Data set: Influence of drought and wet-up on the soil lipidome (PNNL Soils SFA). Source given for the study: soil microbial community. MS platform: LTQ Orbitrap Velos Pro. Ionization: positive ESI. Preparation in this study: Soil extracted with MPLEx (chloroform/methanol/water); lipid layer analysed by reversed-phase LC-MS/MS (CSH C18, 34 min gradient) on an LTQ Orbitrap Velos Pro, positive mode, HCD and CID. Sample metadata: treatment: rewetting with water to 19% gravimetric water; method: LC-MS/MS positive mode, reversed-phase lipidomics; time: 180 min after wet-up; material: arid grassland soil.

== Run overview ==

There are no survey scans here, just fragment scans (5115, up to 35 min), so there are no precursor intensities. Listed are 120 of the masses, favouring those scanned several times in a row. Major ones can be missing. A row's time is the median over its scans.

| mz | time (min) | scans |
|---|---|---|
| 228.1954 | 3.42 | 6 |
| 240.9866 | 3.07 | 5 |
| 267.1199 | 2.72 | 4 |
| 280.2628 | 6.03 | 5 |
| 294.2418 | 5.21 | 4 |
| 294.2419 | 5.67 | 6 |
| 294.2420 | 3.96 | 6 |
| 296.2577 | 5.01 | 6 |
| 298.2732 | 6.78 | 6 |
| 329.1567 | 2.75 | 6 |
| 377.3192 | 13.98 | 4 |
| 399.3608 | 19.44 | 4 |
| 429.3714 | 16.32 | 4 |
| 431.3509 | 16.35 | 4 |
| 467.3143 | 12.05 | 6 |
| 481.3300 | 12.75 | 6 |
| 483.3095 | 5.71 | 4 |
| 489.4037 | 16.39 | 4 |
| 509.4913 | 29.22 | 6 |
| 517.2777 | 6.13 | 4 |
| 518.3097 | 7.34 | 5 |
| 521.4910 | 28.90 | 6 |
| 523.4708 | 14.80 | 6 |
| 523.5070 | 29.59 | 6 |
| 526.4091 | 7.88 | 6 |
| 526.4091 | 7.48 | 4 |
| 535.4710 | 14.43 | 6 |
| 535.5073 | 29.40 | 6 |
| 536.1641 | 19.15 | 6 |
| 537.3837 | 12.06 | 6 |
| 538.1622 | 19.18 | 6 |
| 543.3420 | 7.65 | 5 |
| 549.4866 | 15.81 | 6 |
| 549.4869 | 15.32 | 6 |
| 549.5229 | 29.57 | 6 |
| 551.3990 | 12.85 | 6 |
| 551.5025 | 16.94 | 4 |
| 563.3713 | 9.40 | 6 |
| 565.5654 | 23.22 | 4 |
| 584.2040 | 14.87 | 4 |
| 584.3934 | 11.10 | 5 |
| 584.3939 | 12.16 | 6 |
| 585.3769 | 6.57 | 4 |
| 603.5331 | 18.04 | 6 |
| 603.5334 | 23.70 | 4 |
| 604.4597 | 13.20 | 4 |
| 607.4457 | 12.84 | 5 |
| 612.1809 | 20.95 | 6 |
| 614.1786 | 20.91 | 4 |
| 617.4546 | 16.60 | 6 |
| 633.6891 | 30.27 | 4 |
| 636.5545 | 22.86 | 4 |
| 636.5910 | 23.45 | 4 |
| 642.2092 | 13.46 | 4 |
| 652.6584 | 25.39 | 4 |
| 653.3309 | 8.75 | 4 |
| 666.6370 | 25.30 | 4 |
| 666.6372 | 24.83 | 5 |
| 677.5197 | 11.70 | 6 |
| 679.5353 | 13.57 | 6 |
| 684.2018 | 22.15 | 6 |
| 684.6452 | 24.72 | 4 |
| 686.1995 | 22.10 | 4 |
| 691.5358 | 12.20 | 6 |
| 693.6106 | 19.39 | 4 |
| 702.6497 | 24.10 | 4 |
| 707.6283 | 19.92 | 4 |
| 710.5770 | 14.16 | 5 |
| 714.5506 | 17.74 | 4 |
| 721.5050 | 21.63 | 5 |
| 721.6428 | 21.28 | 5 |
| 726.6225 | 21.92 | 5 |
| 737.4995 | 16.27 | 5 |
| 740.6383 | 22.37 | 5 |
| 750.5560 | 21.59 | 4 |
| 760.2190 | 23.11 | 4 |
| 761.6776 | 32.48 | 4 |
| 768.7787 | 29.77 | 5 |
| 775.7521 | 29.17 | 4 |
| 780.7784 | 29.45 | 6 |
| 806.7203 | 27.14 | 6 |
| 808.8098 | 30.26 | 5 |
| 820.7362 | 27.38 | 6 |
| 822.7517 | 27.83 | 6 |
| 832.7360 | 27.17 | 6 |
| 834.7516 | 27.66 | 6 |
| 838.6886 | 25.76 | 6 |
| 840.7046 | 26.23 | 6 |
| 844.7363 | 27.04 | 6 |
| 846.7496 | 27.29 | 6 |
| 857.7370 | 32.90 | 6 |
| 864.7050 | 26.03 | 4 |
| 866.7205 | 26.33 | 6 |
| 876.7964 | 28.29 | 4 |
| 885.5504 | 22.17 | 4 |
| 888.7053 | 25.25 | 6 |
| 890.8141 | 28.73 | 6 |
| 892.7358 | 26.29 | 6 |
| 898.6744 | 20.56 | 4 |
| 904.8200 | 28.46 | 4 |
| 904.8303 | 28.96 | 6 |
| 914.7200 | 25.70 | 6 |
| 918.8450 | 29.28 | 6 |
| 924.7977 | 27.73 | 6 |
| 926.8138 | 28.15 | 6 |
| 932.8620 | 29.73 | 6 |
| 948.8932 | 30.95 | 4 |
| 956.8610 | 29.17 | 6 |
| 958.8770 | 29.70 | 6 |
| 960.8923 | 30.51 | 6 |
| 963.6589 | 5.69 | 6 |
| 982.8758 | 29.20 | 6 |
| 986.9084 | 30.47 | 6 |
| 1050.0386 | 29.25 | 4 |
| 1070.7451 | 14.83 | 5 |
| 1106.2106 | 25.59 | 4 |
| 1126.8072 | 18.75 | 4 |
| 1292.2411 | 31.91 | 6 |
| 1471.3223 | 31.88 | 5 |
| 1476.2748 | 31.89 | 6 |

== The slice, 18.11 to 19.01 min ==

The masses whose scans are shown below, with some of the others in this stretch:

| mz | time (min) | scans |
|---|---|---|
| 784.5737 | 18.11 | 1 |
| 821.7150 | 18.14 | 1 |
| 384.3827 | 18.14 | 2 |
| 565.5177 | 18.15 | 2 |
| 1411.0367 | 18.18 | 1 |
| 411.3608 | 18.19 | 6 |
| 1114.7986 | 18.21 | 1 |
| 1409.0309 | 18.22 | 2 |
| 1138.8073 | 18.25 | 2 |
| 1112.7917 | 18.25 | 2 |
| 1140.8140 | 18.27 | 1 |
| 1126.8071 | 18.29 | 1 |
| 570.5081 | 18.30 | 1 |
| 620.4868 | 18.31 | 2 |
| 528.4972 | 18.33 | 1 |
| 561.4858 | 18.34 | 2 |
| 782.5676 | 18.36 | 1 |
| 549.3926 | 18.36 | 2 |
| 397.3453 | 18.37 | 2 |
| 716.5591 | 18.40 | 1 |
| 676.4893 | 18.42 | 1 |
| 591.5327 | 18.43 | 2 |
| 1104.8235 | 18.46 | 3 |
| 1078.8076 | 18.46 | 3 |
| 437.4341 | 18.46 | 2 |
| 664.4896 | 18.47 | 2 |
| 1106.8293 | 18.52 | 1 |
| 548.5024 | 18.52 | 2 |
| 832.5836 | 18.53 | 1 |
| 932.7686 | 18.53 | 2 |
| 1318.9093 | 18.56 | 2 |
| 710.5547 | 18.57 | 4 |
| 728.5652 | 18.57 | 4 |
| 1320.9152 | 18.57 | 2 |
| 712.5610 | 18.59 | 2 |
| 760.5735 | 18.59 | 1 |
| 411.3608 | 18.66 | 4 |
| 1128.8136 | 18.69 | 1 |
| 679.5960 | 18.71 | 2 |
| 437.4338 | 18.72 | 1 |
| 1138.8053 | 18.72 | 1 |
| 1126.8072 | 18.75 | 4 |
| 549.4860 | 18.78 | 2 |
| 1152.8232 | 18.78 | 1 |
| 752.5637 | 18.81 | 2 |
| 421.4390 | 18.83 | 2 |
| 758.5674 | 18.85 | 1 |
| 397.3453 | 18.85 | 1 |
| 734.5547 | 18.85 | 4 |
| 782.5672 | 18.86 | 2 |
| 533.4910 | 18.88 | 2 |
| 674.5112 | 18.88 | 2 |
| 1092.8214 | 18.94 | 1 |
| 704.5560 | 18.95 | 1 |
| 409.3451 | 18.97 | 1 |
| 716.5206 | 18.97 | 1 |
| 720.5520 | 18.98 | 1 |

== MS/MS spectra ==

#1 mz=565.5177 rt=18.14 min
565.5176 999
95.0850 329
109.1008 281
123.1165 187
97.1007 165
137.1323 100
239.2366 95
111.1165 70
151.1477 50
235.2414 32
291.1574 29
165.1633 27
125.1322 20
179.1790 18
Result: Composition C36H69O4+; not identified further. Class: Glycerolipids.
Fragment ions:
  m/z 95.0850 C7H11+
  m/z 97.1007 C7H13+
  m/z 109.1008 C8H13+
  m/z 111.1165 C8H15+
  m/z 123.1165 C9H15+
  m/z 125.1322 C9H17+
  m/z 137.1323 C10H17+
  m/z 151.1477 C11H19+
  m/z 165.1633 C12H21+
  m/z 179.1790 C13H23+
  m/z 235.2414 C17H31+
  m/z 239.2366 C16H31O+
  m/z 565.5176 C36H69O4+ precursor

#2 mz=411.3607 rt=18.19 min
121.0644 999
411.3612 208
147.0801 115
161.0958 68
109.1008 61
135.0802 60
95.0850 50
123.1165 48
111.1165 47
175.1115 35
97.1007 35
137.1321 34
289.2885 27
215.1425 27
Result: Composition C29H47O+; not identified further.
Fragment ions:
  m/z 95.0850 C7H11+
  m/z 109.1008 C8H13+
  m/z 111.1165 C8H15+
  m/z 121.0644 C8H9O+
  m/z 123.1165 C9H15+
  m/z 135.0802 C9H11O+
  m/z 147.0801 C10H11O+
  m/z 161.0958 C11H13O+
  m/z 411.3612 C29H47O+ precursor

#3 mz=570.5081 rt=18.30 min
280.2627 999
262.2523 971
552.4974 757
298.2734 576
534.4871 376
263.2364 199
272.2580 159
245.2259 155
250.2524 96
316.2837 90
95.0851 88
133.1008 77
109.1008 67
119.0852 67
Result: Ion C34H68NO5+, likely [M+H]+ of C34H67NO5; structure open.
Fragment ions:
  m/z 95.0851 C7H11+
  m/z 109.1008 C8H13+
  m/z 119.0852 C9H11+
  m/z 133.1008 C10H13+
  m/z 245.2259 C18H29+
  m/z 250.2524 C17H32N+
  m/z 262.2523 C18H32N+
  m/z 263.2364 C18H31O+
  m/z 272.2580 C16H34NO2+
  m/z 280.2627 C18H34NO+
  m/z 298.2734 C18H36NO2+
  m/z 316.2837 C18H38NO3+
  m/z 534.4871 C34H64NO3+ (2 H2O lost)
  m/z 552.4974 C34H66NO4+ (H2O lost)

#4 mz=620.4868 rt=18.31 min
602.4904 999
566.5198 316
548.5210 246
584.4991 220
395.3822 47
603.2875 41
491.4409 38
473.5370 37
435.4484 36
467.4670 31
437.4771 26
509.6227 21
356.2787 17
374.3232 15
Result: Composition C37H66NO6+; not identified further. A better scan would help confirm this. Some main peaks are unassigned, so the spectrum may be mixed.

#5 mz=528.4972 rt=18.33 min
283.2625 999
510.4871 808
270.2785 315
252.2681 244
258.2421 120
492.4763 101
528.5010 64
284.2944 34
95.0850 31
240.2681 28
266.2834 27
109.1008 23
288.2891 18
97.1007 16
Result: Tentatively the lipid Cer 32:0;O3 (C32H65NO4, [M+H]+).
Fragment ions:
  m/z 252.2681 C17H34N+
  m/z 258.2421 C15H32NO2+
  m/z 270.2785 C17H36NO+
  m/z 283.2625 C18H35O2+
  m/z 492.4763 C32H62NO2+ (2 H2O lost)
  m/z 510.4871 C32H64NO3+ (H2O lost)
  m/z 528.5010 C32H66NO4+ precursor

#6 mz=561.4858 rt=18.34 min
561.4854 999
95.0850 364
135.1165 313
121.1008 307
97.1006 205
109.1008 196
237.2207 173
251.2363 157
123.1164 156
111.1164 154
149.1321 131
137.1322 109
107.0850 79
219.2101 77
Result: Best ion formula, uncertain: C36H65O4+.
Fragment ions:
  m/z 95.0850 C7H11+
  m/z 97.1006 C7H13+
  m/z 107.0850 C8H11+
  m/z 109.1008 C8H13+
  m/z 111.1164 C8H15+
  m/z 121.1008 C9H13+
  m/z 123.1164 C9H15+
  m/z 135.1165 C10H15+
  m/z 137.1322 C10H17+
  m/z 149.1321 C11H17+
  m/z 219.2101 C16H27+
  m/z 237.2207 C16H29O+
  m/z 251.2363 C17H31O+
  m/z 561.4854 C36H65O4+ precursor

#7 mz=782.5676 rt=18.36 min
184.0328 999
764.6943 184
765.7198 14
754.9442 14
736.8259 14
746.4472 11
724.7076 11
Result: Best ion formula, uncertain: C44H81NO8P+. A better scan would help confirm this.

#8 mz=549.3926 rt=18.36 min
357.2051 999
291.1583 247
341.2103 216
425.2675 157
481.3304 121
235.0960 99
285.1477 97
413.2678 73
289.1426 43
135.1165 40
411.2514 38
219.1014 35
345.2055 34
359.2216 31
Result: Best ion formula, uncertain: C36H53O4+. Class: Prenol lipids.
Fragment ions:
  m/z 135.1165 C10H15+
  m/z 235.0960 C13H15O4+
  m/z 285.1477 C18H21O3+
  m/z 289.1426 C17H21O4+
  m/z 291.1583 C17H23O4+
  m/z 341.2103 C22H29O3+
  m/z 357.2051 C22H29O4+
  m/z 413.2678 C26H37O4+
  m/z 425.2675 C27H37O4+
  m/z 481.3304 C31H45O4+ (C5H8 lost)

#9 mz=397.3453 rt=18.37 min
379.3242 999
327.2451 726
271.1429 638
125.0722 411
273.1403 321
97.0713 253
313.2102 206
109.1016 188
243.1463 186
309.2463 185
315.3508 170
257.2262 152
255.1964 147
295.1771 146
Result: Best ion formula, uncertain: C28H45O+. Some main peaks are unassigned, so the spectrum may be mixed.

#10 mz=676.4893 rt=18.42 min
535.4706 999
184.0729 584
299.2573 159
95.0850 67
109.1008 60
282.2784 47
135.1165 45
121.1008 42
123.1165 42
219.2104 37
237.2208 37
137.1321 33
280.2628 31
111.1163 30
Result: Composition C36H71NO8P+; not identified further. Class: Glycerophospholipids.
Fragment ions:
  m/z 95.0850 C7H11+
  m/z 109.1008 C8H13+
  m/z 121.1008 C9H13+
  m/z 123.1165 C9H15+
  m/z 135.1165 C10H15+
  m/z 184.0729 C5H15NO4P+
  m/z 282.2784 C18H36NO+
  m/z 299.2573 C18H35O3+
  m/z 535.4706 C34H63O4+

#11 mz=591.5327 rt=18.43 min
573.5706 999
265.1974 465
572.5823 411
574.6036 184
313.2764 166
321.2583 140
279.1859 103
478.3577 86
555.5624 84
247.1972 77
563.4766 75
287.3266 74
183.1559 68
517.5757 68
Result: Composition C38H71O4+; not identified further. A better scan would help confirm this.

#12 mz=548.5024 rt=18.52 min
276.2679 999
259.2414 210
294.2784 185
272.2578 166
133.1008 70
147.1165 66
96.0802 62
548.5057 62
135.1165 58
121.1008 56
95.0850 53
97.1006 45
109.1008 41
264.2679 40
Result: Composition C35H66NO3+; not identified further.
Fragment ions:
  m/z 95.0850 C7H11+
  m/z 96.0802 C6H10N+
  m/z 97.1006 C7H13+
  m/z 109.1008 C8H13+
  m/z 121.1008 C9H13+
  m/z 133.1008 C10H13+
  m/z 135.1165 C10H15+
  m/z 147.1165 C11H15+
  m/z 259.2414 C19H31+
  m/z 264.2679 C18H34N+
  m/z 272.2578 C16H34NO2+
  m/z 276.2679 C19H34N+
  m/z 294.2784 C19H36NO+
  m/z 548.5057 C35H66NO3+ precursor

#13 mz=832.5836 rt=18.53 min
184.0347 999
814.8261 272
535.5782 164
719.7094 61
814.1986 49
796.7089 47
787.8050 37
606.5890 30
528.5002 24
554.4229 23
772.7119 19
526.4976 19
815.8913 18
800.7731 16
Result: Best ion formula, uncertain: C48H83NO8P+. A better scan would help confirm this.

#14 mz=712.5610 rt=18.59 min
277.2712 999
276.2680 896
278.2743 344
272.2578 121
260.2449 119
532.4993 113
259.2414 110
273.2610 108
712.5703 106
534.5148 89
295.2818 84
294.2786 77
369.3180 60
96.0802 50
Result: Best ion formula, uncertain: C41H76NO8+. What was isolated is the M+2 isotope of that ion.

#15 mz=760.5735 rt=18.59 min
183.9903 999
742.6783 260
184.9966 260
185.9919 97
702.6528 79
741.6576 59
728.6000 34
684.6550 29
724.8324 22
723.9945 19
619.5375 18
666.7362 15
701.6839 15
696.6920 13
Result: Best ion formula, uncertain: C42H81NO8P+. What was isolated is the M+2 isotope of that ion.

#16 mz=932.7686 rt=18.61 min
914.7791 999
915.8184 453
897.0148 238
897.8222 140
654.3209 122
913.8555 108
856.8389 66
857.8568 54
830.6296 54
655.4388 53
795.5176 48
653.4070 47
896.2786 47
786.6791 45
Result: Best ion formula, uncertain: C60H102NO6+. Some main peaks are unassigned, so the spectrum may be mixed.

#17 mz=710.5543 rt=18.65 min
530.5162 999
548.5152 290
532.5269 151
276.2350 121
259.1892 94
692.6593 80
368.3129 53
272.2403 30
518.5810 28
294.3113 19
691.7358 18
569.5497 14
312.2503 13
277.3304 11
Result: Best ion formula, uncertain: C41H76NO8+. A better scan would help confirm this.

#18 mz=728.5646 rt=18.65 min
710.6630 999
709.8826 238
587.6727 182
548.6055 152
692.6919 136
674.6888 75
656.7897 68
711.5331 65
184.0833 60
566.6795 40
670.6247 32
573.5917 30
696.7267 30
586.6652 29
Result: Best ion formula, uncertain: C41H78NO9+. A better scan would help confirm this. Some main peaks are unassigned, so the spectrum may be mixed.

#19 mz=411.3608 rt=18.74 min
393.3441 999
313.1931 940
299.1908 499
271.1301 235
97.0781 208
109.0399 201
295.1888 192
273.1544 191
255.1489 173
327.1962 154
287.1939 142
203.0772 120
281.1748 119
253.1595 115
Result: Best ion formula, uncertain: C29H47O+. Some main peaks are unassigned, so the spectrum may be mixed.

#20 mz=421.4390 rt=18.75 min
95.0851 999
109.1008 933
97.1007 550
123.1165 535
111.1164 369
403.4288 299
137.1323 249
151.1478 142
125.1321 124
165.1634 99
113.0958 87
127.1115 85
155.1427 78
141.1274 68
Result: Ion C29H57O+, likely [M+H]+ of C29H56O; structure open.
Fragment ions:
  m/z 95.0851 C7H11+
  m/z 97.1007 C7H13+
  m/z 109.1008 C8H13+
  m/z 111.1164 C8H15+
  m/z 113.0958 C7H13O+
  m/z 123.1165 C9H15+
  m/z 125.1321 C9H17+
  m/z 127.1115 C8H15O+
  m/z 137.1323 C10H17+
  m/z 141.1274 C9H17O+
  m/z 151.1478 C11H19+
  m/z 155.1427 C10H19O+
  m/z 165.1634 C12H21+
  m/z 403.4288 C29H55+ (H2O lost)
Candidates for C29H56O [M+H]+, with the chance of each:
  nonacos-10-en-2-one, CCCCCCCCCCCCCCCCCCC=CCCCCCCCC(C)=O (0.18)
  something else (0.82)

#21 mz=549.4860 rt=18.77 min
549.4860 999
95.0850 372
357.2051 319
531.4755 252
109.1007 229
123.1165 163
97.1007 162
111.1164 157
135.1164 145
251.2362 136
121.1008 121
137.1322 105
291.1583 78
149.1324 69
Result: Composition C35H65O4+; not identified further. Class: Fatty Acyls.
Fragment ions:
  m/z 95.0850 C7H11+
  m/z 97.1007 C7H13+
  m/z 109.1007 C8H13+
  m/z 111.1164 C8H15+
  m/z 121.1008 C9H13+
  m/z 123.1165 C9H15+
  m/z 135.1164 C10H15+
  m/z 137.1322 C10H17+
  m/z 149.1324 C11H17+
  m/z 251.2362 C17H31O+
  m/z 531.4755 C35H63O3+ (H2O lost)
  m/z 549.4860 C35H65O4+ precursor

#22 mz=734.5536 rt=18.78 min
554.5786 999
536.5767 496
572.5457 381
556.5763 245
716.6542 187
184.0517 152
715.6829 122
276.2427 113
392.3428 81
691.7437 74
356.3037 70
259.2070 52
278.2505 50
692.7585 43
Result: Composition C43H76NO8+; not identified further. A better scan would help confirm this.

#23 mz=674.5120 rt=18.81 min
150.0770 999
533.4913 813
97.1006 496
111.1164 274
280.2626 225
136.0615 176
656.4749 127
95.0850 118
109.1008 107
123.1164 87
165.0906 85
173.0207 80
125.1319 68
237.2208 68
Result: Best ion formula, uncertain: C37H73NO7P+. Class: Glycerophospholipids.
Fragment ions:
  m/z 95.0850 C7H11+
  m/z 97.1006 C7H13+
  m/z 109.1008 C8H13+
  m/z 111.1164 C8H15+
  m/z 123.1164 C9H15+
  m/z 125.1319 C9H17+
  m/z 165.0906 C10H13O2+
  m/z 173.0207 C3H10O6P+
  m/z 237.2208 C16H29O+
  m/z 280.2626 C18H34NO+
  m/z 533.4913 C35H65O3+
  m/z 656.4749 C37H69O7P+•

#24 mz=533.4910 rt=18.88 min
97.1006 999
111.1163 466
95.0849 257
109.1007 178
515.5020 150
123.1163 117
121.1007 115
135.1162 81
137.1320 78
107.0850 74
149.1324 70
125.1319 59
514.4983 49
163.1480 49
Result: Best ion formula, uncertain: C35H65O3+.
Fragment ions:
  m/z 95.0849 C7H11+
  m/z 97.1006 C7H13+
  m/z 107.0850 C8H11+
  m/z 109.1007 C8H13+
  m/z 111.1163 C8H15+
  m/z 121.1007 C9H13+
  m/z 123.1163 C9H15+
  m/z 125.1319 C9H17+
  m/z 135.1162 C10H15+
  m/z 137.1320 C10H17+
  m/z 149.1324 C11H17+
  m/z 163.1480 C12H19+

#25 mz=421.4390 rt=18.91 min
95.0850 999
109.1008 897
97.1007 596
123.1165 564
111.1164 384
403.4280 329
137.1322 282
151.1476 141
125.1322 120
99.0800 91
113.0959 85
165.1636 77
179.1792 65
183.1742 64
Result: Ion C29H57O+, likely [M+H]+ of C29H56O; structure open.
Fragment ions:
  m/z 95.0850 C7H11+
  m/z 97.1007 C7H13+
  m/z 99.0800 C6H11O+
  m/z 109.1008 C8H13+
  m/z 111.1164 C8H15+
  m/z 113.0959 C7H13O+
  m/z 123.1165 C9H15+
  m/z 125.1322 C9H17+
  m/z 137.1322 C10H17+
  m/z 151.1476 C11H19+
  m/z 165.1636 C12H21+
  m/z 179.1792 C13H23+
  m/z 183.1742 C12H23O+
  m/z 403.4280 C29H55+ (H2O lost)
Candidates for C29H56O [M+H]+, with the chance of each:
  nonacos-10-en-2-one, CCCCCCCCCCCCCCCCCCC=CCCCCCCCC(C)=O (0.18)
  something else (0.82)

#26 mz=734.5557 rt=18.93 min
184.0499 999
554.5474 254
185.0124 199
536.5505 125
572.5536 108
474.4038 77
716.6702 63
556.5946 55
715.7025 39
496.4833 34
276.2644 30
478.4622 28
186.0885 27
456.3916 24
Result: Best ion formula, uncertain: C43H76NO8+. A better scan would help confirm this. Some main peaks are unassigned, so the spectrum may be mixed.

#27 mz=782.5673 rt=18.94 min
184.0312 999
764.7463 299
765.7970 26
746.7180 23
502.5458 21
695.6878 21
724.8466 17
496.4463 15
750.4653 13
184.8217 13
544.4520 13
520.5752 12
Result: Probably PC 36:4, C44H80NO8P, as [M+H]+.

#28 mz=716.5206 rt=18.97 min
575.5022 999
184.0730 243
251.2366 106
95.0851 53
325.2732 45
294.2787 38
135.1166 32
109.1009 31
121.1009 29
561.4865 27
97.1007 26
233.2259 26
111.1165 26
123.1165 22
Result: Composition C39H75NO8P+; not identified further. Class: Glycerophospholipids.
Fragment ions:
  m/z 95.0851 C7H11+
  m/z 184.0730 C5H15NO4P+
  m/z 251.2366 C17H31O+
  m/z 325.2732 C20H37O3+
  m/z 575.5022 C37H67O4+

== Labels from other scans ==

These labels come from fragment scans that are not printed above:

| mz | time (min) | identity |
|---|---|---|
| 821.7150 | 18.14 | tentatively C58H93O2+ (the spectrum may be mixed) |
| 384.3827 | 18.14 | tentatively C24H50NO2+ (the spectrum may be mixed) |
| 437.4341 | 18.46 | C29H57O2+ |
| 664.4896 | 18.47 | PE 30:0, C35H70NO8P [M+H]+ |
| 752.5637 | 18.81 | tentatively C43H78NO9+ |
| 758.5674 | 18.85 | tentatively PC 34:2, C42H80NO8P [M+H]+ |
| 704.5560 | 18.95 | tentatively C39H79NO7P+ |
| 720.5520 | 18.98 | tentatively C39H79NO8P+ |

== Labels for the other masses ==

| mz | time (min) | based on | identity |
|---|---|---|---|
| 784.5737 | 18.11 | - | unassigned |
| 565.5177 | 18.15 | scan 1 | C36H69O4+ |
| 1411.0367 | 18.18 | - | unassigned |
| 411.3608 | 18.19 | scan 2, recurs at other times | C29H47O+ (perhaps background, or a peak's tail) |
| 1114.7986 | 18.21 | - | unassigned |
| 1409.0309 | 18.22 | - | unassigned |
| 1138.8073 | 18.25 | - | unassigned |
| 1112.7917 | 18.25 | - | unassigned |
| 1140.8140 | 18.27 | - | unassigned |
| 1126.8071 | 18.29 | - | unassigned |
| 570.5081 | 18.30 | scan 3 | probably C34H67NO5 [M+H]+ |
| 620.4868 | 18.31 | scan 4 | probably C37H66NO6+ (the spectrum may be mixed) |
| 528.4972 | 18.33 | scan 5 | tentatively Cer 32:0;O3, C32H65NO4 [M+H]+ |
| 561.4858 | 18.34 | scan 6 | tentatively C36H65O4+ |
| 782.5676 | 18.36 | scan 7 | tentatively C44H81NO8P+ |
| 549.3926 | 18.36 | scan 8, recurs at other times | tentatively C36H53O4+ (perhaps background, or a peak's tail) |
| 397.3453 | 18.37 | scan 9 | tentatively C28H45O+ (the spectrum may be mixed) |
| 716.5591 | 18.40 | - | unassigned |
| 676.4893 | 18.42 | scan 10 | C36H71NO8P+ |
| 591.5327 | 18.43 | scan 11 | probably C38H71O4+ |
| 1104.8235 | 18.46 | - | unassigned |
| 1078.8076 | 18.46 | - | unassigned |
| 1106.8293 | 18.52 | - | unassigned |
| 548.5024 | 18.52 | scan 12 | C35H66NO3+ |
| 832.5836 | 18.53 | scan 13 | tentatively C48H83NO8P+ |
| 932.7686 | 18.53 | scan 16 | tentatively C60H102NO6+ (the spectrum may be mixed) |
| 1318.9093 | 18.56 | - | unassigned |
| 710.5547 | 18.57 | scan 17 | tentatively C41H76NO8+ |
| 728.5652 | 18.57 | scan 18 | tentatively C41H78NO9+ (the spectrum may be mixed) |
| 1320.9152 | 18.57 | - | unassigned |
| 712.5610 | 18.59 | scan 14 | perhaps an isotope peak of C41H76NO8+ |
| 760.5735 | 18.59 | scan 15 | perhaps an isotope peak of C42H81NO8P+ |
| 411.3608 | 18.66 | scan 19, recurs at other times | tentatively C29H47O+ (the spectrum may be mixed) (perhaps background, or a peak's tail) |
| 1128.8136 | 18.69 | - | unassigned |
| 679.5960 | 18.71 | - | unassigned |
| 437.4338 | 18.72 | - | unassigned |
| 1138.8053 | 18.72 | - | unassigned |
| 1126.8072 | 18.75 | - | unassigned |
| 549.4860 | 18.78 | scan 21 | C35H65O4+ |
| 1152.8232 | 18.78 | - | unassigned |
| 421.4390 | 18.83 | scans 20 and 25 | probably C29H56O [M+H]+ |
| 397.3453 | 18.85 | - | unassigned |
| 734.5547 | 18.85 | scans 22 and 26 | probably C43H76NO8+ |
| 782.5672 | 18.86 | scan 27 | likely PC 36:4, C44H80NO8P [M+H]+ |
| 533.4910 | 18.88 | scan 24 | tentatively C35H65O3+ |
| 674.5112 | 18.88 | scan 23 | tentatively C37H73NO7P+ |
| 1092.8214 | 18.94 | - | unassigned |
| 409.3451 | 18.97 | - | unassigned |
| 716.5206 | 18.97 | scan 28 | C39H75NO8P+ |